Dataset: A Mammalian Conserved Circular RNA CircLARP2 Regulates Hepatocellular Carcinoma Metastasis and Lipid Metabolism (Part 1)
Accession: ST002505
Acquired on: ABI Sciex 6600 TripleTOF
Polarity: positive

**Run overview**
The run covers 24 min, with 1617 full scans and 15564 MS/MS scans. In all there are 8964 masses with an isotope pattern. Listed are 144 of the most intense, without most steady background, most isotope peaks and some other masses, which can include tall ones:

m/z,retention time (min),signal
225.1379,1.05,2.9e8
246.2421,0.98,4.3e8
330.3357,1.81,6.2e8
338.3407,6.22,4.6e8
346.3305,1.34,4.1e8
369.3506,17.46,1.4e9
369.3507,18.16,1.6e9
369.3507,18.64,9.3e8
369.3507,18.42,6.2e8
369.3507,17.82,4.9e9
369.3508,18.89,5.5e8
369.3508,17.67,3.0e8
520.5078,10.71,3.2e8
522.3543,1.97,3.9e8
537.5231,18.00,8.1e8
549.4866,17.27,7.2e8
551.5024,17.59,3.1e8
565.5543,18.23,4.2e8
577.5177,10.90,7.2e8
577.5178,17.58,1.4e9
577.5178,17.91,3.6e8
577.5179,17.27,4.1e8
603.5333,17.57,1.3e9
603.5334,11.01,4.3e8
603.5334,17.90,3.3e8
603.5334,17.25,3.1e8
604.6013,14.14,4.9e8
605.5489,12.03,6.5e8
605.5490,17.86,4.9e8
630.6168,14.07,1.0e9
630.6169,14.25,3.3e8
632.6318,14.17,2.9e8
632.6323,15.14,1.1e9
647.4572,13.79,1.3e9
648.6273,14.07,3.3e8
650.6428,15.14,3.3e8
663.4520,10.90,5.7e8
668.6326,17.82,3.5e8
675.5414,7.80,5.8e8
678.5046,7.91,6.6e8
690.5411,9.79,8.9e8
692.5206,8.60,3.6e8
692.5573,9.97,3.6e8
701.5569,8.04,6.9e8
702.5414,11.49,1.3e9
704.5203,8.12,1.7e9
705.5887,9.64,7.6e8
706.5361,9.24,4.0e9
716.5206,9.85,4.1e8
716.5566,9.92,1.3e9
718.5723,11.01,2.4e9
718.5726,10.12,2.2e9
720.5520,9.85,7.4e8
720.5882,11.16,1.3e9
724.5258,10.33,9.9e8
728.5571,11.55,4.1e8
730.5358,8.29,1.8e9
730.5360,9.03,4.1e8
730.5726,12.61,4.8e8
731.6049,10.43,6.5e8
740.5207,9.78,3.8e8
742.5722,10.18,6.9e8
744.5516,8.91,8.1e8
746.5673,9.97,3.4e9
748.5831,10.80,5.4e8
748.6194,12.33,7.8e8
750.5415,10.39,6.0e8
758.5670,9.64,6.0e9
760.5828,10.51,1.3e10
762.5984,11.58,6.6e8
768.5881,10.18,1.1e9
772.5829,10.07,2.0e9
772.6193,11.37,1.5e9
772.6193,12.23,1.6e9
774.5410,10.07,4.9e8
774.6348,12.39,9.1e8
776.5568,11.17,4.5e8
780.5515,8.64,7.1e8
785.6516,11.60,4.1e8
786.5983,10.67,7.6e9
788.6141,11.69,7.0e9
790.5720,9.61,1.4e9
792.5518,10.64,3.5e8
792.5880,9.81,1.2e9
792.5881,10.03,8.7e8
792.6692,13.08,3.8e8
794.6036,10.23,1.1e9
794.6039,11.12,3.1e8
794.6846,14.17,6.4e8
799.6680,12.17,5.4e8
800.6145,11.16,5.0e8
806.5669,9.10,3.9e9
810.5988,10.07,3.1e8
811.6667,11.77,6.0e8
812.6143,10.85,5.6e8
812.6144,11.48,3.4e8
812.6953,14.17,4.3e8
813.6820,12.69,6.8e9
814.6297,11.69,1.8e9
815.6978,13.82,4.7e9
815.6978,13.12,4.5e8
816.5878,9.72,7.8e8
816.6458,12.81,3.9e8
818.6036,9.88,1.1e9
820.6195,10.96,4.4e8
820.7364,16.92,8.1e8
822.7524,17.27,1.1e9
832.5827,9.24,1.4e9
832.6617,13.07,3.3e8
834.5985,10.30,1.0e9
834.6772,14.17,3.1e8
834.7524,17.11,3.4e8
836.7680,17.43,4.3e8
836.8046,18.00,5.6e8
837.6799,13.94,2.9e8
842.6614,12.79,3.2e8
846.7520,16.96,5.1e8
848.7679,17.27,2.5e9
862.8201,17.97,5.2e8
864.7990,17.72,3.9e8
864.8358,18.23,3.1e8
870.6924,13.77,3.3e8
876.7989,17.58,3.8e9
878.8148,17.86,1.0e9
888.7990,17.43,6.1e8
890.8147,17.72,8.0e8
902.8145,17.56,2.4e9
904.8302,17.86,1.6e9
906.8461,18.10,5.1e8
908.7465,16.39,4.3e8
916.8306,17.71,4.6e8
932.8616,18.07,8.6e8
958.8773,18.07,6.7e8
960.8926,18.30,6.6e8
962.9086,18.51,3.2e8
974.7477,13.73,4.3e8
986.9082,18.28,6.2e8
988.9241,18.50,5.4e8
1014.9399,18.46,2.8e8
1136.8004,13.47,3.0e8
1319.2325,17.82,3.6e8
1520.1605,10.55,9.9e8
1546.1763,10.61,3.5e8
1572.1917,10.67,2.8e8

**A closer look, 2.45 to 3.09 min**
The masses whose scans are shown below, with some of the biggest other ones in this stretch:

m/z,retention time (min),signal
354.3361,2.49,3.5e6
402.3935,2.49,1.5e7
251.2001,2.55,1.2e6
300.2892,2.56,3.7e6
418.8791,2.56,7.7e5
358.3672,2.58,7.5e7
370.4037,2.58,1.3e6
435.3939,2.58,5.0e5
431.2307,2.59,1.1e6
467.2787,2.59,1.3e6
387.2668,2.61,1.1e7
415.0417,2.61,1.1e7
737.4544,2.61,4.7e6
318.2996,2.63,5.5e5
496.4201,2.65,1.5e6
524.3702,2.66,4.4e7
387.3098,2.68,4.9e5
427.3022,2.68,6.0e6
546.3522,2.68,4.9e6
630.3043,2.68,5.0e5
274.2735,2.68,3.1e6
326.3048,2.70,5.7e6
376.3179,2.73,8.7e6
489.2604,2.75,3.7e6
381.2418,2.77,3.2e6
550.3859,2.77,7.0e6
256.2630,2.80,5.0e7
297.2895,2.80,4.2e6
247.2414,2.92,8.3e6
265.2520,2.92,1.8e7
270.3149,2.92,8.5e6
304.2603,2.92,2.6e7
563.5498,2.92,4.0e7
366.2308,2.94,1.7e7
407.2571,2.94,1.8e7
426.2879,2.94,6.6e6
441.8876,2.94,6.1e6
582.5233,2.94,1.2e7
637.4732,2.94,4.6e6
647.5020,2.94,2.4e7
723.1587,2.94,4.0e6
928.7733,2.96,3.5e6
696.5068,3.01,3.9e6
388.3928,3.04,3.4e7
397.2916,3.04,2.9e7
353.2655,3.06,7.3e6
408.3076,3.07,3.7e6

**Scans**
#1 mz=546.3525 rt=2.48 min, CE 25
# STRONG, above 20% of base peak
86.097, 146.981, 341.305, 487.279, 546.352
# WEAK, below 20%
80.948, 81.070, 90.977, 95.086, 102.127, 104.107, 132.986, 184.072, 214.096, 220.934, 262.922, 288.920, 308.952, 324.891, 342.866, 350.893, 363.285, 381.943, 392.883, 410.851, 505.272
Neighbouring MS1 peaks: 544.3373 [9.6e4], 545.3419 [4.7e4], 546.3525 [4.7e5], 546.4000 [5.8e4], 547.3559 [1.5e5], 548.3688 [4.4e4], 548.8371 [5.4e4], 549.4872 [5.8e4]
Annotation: Likely formula C26H54NO7P ([M+Na]+, ion C26H54NNaO7P+). Likely class: Glycerophospholipids.
Peak formulas, by exact mass:
546.352: precursor
487.279: C23H45NaO7P+ (loss of C3H9N)
341.305: C21H41O3+
146.981: C2H5NaO4P+
104.107: C5H14NO+
86.097: C5H12N+

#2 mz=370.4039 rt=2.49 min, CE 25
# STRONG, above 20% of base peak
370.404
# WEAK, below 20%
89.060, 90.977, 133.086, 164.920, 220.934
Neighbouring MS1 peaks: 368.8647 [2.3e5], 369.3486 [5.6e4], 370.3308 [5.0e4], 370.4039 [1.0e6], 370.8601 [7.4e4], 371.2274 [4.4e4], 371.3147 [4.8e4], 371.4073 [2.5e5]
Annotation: Low-mass fragments fit 133.086 C6H13O3+, 89.060 C4H9O2+. Commonly read as 133.086 (polyethylene glycol unit), 89.060 (polyethylene glycol unit), though other structures fit.

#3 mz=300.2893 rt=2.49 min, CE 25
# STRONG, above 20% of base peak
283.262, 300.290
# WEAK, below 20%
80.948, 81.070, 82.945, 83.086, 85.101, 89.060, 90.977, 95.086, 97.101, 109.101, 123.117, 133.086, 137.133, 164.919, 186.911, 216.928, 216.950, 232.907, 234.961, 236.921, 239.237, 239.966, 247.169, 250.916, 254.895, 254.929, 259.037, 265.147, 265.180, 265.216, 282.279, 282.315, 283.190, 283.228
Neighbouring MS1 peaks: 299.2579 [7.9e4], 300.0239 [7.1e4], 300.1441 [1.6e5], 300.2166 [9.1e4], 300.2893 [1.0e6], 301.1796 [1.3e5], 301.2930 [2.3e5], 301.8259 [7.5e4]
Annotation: Composition C18H38NO2+; not identified further.

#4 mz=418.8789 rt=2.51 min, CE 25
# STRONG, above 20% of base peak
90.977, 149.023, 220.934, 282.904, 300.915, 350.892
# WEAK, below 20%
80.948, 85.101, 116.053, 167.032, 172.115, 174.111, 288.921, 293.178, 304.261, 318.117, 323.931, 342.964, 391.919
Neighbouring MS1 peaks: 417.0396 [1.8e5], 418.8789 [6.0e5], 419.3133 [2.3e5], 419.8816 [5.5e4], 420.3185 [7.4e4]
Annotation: Likely inorganic or metal-containing ion.

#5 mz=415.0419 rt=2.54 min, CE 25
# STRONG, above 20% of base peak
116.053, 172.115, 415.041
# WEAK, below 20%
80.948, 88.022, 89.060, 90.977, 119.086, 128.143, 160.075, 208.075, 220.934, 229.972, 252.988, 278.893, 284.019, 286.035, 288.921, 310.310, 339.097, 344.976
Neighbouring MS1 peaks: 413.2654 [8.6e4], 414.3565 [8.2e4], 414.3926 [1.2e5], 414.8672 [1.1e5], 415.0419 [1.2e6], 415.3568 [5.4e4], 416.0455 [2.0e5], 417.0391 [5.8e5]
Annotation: Low-mass fragments fit 160.075 C10H10NO+, 128.143 C8H18N+, 119.086 C9H11+.

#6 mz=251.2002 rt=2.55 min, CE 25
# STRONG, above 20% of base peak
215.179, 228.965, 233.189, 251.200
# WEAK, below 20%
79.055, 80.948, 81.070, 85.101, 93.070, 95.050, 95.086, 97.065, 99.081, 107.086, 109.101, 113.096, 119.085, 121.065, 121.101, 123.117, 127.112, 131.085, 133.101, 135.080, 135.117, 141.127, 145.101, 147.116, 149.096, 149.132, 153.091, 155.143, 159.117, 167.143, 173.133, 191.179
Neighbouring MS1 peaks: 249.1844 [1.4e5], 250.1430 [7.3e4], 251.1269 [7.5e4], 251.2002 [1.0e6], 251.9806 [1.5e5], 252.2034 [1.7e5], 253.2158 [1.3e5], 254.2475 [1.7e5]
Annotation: Composition C16H27O2+; not identified further.
Peak formulas, by exact mass:
251.200: precursor
233.189: C16H25O+ (loss of H2O)
215.179: C16H23+ (loss of 2 H2O)
191.179: C14H23+ (loss of C2H4O2)
173.133: C13H17+
167.143: C11H19O+ (loss of C5H8O)
155.143: C10H19O+ (loss of C6H8O)
153.091: C9H13O2+ (loss of C7H14)
149.132: C11H17+
149.096: C10H13O+
147.116: C11H15+
141.127: C9H17O+
135.117: C10H15+
135.080: C9H11O+
133.101: C10H13+
131.085: C10H11+
127.112: C8H15O+
123.117: C9H15+
121.101: C9H13+
121.065: C8H9O+
119.085: C9H11+
113.096: C7H13O+
109.101: C8H13+
107.086: C8H11+
99.081: C6H11O+
97.065: C6H9O+
95.086: C7H11+
95.050: C6H7O+
93.070: C7H9+
85.101: C6H13+
81.070: C6H9+
79.055: C6H7+

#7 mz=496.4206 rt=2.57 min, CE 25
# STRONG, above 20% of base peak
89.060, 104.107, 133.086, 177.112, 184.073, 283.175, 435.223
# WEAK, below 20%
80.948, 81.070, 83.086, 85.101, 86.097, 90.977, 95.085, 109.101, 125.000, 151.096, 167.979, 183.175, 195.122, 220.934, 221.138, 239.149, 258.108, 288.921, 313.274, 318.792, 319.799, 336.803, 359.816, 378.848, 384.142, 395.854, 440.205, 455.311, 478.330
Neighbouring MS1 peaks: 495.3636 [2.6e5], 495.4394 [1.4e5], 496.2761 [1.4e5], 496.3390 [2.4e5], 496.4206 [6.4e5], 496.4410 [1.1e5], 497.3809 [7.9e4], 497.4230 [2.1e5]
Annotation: Low-mass fragments fit 133.086 C6H13O3+, 104.107 C5H14NO+, 89.060 C4H9O2+. Commonly read as 133.086 (polyethylene glycol unit), 104.107 (choline), 89.060 (polyethylene glycol unit), though other structures fit.

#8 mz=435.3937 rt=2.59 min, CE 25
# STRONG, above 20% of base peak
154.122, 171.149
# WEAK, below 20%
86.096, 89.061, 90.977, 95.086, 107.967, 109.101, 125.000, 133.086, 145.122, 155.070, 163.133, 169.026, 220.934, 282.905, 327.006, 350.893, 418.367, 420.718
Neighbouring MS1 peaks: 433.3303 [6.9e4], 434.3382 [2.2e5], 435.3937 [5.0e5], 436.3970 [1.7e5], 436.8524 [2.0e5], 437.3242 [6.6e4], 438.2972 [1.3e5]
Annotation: Composition C27H51N2O2+; not identified further.
Peak formulas, by exact mass:
171.149: C9H19N2O+
154.122: C9H16NO+

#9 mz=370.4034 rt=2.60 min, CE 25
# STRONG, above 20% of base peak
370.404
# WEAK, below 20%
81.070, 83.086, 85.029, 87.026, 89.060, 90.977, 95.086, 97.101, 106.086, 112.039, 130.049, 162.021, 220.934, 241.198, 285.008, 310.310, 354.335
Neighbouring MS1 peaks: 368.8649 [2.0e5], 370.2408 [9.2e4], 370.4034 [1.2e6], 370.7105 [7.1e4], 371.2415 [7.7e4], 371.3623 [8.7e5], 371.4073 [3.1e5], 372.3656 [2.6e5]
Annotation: Low-mass fragments fit 112.039 C5H6NO2+, 106.086 C4H12NO2+, 97.101 C7H13+, 95.086 C7H11+, 89.060 C4H9O2+, 85.029 C4H5O2+, 83.086 C6H11+, 81.070 C6H9+.

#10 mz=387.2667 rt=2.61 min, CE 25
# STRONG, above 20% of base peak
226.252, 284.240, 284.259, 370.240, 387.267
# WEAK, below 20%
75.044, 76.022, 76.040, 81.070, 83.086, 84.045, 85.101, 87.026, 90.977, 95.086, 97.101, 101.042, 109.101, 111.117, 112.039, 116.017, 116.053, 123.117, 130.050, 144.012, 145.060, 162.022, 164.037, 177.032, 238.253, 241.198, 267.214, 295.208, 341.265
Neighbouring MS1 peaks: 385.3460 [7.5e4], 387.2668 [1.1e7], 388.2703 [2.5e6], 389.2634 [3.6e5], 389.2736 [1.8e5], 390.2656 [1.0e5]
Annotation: Likely formula C20H38N2O3S ([M+H]+, ion C20H39N2O3S+). Likely class: Carboxylic acids and derivatives.
Structure candidates for C20H38N2O3S [M+H]+, most likely first:
CCCCCCCCCCCCCCC1NC(C(=O)NCC(=O)O)CS1 (in silico) 0.19
other 0.81
Peak formulas, by exact mass:
387.267: precursor
370.240: C20H36NO3S+ (loss of NH3)
284.259: C17H34NO2+
284.240: C17H34NS+
267.214: C17H31S+
241.198: C15H29S+
238.253: C16H32N+
226.252: C15H32N+
162.022: C5H8NO3S+
144.012: C5H6NO2S+
130.050: C5H8NO3+
116.053: C5H10NS+
116.017: C4H6NOS+
112.039: C5H6NO2+
111.117: C8H15+
109.101: C8H13+
101.042: C5H9S+
97.101: C7H13+
95.086: C7H11+
87.026: C4H7S+
84.045: C4H6NO+
83.086: C6H11+
81.070: C6H9+

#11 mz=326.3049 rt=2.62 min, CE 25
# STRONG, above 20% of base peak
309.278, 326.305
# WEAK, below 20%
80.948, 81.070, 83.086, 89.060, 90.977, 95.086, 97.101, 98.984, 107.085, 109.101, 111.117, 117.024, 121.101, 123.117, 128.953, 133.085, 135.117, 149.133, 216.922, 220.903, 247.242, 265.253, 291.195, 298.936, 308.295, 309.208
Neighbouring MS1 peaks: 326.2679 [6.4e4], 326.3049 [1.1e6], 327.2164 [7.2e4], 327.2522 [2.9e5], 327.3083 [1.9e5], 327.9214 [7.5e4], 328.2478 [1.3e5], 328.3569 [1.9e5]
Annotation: Composition C20H40NO2+; not identified further.
Peak formulas, by exact mass:
326.305: precursor
308.295: C20H38NO+ (loss of H2O)
265.253: C18H33O+ (loss of C2H7NO)
247.242: C18H31+
149.133: C11H17+
135.117: C10H15+
123.117: C9H15+
121.101: C9H13+
111.117: C8H15+
109.101: C8H13+
107.085: C8H11+
97.101: C7H13+
95.086: C7H11+
83.086: C6H11+
81.070: C6H9+

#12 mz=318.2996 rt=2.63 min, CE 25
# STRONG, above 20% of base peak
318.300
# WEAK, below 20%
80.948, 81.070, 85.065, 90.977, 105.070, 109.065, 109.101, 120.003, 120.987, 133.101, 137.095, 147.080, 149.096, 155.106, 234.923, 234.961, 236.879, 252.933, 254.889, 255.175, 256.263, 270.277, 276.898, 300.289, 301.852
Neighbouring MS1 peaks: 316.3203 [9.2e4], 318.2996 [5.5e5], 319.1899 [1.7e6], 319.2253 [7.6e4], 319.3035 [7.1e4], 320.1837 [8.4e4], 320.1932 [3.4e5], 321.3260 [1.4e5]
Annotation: Likely formula C18H39NO3 ([M+H]+, ion C18H40NO3+).
Peak formulas, by exact mass:
318.300: precursor
300.289: C18H38NO2+ (loss of H2O)
256.263: C16H34NO+ (loss of C2H6O2)
155.106: C9H15O2+
137.095: C9H13O+
133.101: C10H13+
109.101: C8H13+
109.065: C7H9O+
105.070: C8H9+
85.065: C5H9O+
81.070: C6H9+

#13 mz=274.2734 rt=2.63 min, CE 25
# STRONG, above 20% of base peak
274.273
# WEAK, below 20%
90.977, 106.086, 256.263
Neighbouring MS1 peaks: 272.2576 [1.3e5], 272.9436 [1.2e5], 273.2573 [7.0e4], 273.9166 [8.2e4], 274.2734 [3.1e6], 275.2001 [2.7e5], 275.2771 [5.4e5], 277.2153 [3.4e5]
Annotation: Composition C16H36NO2+; not identified further.
Peak formulas, by exact mass:
274.273: precursor
256.263: C16H34NO+ (loss of H2O)
106.086: C4H12NO2+

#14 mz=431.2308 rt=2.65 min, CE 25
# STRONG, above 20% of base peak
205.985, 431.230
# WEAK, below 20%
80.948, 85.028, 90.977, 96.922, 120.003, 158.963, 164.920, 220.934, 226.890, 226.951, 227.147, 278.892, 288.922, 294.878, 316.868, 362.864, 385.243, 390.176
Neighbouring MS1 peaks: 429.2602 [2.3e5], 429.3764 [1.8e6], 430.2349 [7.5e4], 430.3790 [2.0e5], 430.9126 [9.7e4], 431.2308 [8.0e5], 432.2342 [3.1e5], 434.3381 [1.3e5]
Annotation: Comes out with scan 10, and together they fit one molecule, C20H38N2O3S, as [M+H]+ there and [M+2Na-H]+ here. From this scan alone: Tentative formulas, best first: C18H41O7P2+, score 0.12.

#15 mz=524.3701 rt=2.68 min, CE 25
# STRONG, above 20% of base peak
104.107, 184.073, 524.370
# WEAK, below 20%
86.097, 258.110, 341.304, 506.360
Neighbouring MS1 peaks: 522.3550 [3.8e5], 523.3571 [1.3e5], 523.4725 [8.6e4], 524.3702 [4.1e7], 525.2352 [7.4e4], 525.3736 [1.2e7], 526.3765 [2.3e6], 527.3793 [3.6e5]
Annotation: Appears at about the same time as scan 1, and the two masses fit one molecule, C26H54NO7P, as [M+Na]+ there and [M+H]+ here. Lipid: LPC 18:0 (C26H54NO7P, [M+H]+).
Peak formulas, by exact mass:
524.370: precursor
506.360: C26H53NO6P+ (loss of H2O)
184.073: C5H15NO4P+
104.107: C5H14NO+
86.097: C5H12N+

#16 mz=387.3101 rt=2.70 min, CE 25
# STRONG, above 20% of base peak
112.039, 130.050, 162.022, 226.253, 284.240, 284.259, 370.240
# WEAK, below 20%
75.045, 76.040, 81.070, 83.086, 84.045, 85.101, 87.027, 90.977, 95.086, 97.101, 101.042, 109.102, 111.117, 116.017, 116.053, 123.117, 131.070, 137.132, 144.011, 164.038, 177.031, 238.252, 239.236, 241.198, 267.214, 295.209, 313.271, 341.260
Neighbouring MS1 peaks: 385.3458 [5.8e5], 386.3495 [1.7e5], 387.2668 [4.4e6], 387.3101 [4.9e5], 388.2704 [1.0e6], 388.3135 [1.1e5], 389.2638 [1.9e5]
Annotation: Low-mass fragments fit 131.070 C6H11O3+, 130.050 C5H8NO3+, 112.039 C5H6NO2+, 111.117 C8H15+, 109.102 C8H13+, 97.101 C7H13+, 95.086 C7H11+, 84.045 C4H6NO+, 83.086 C6H11+, 81.070 C6H9+, 75.045 C3H7O2+. The spectrum may be mixed.

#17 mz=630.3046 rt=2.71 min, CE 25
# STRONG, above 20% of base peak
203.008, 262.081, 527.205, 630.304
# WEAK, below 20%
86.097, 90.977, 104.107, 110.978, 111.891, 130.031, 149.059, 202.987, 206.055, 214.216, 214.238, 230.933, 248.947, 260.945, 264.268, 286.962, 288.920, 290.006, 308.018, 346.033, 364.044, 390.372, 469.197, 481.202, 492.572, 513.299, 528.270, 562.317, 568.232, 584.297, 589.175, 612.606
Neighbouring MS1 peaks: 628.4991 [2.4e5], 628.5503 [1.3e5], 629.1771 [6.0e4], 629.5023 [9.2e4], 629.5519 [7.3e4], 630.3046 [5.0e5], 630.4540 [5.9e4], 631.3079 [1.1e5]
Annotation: Tentative formulas, best first: C25H54NNaO11PS+, score 0.75. Top candidate: [M+Na]+ of C25H54NO11PS. Under C25H54NNaO11PS+: fragment formulas: 562.317 C24H53NO9PS+, 527.205 C20H41NaO10PS+, 264.268 C18H34N+, 214.216 C13H28NO+, 149.059 C9H9O2+, 104.107 C5H14NO+, 86.097 C5H12N+.

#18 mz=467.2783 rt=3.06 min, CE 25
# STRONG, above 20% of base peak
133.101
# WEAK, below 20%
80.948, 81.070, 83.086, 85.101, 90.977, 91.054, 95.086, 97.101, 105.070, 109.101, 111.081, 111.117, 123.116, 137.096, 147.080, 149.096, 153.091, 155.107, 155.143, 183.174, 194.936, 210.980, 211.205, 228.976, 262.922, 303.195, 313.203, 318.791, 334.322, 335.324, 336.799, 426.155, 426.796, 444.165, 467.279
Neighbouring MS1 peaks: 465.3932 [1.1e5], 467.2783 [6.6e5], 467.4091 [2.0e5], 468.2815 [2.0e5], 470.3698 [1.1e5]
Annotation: Tentative formulas, best first: C29H39O5+, score 0.87. Under C29H39O5+: fragment formulas: 133.101 C10H13+, 111.081 C7H11O+, 109.101 C8H13+, 105.070 C8H9+, 95.086 C7H11+.

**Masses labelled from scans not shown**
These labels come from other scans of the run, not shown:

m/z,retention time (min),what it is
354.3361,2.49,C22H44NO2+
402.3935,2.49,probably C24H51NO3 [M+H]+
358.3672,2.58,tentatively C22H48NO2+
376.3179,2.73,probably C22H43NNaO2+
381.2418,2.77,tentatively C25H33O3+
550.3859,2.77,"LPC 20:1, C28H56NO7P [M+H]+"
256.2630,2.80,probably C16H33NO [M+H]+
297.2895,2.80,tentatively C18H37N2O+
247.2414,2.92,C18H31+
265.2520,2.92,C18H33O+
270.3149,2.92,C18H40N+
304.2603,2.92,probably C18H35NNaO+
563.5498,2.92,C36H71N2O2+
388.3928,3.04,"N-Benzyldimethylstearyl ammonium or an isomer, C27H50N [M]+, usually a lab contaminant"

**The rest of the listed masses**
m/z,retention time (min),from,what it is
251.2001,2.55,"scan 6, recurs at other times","C16H27O2+ (perhaps background, or a peak's tail)"
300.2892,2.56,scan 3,probably C18H38NO2+
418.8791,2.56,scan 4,probably an inorganic or metal-containing ion
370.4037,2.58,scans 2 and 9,unknown
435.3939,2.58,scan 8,C27H51N2O2+
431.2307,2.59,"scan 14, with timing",probably [M+2Na-H]+ of the molecule that gives 387.2668 (C20H38N2O3S)
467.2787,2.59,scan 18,unknown
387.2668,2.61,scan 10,probably C20H38N2O3S [M+H]+
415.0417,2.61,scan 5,unknown
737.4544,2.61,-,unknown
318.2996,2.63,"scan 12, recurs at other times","probably C18H39NO3 [M+H]+ (perhaps background, or a peak's tail)"
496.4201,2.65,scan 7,unknown
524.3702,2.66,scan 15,"LPC 18:0, C26H54NO7P [M+H]+"
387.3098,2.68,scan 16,unknown
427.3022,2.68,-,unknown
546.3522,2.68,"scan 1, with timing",probably [M+Na]+ of the molecule that gives 524.3702 (LPC 18:0)
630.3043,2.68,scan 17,unknown
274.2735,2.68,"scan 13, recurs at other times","C16H36NO2+ (perhaps background, or a peak's tail)"
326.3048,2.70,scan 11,C20H40NO2+
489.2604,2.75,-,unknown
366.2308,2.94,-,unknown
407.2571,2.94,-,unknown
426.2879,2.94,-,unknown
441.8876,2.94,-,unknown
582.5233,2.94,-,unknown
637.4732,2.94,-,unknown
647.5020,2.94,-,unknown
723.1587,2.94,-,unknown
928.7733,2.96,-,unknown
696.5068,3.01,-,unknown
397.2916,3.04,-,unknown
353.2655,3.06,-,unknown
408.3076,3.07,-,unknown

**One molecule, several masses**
- At 2.61 min, 2 masses probably come from one molecule, C20H38N2O3S: 387.2668 [M+H]+ and 431.2307 [M+2Na-H]+.
- At 2.66 min, 2 masses probably come from one molecule, LPC 18:0 (C26H54NO7P): 524.3702 [M+H]+ and 546.3522 [M+Na]+.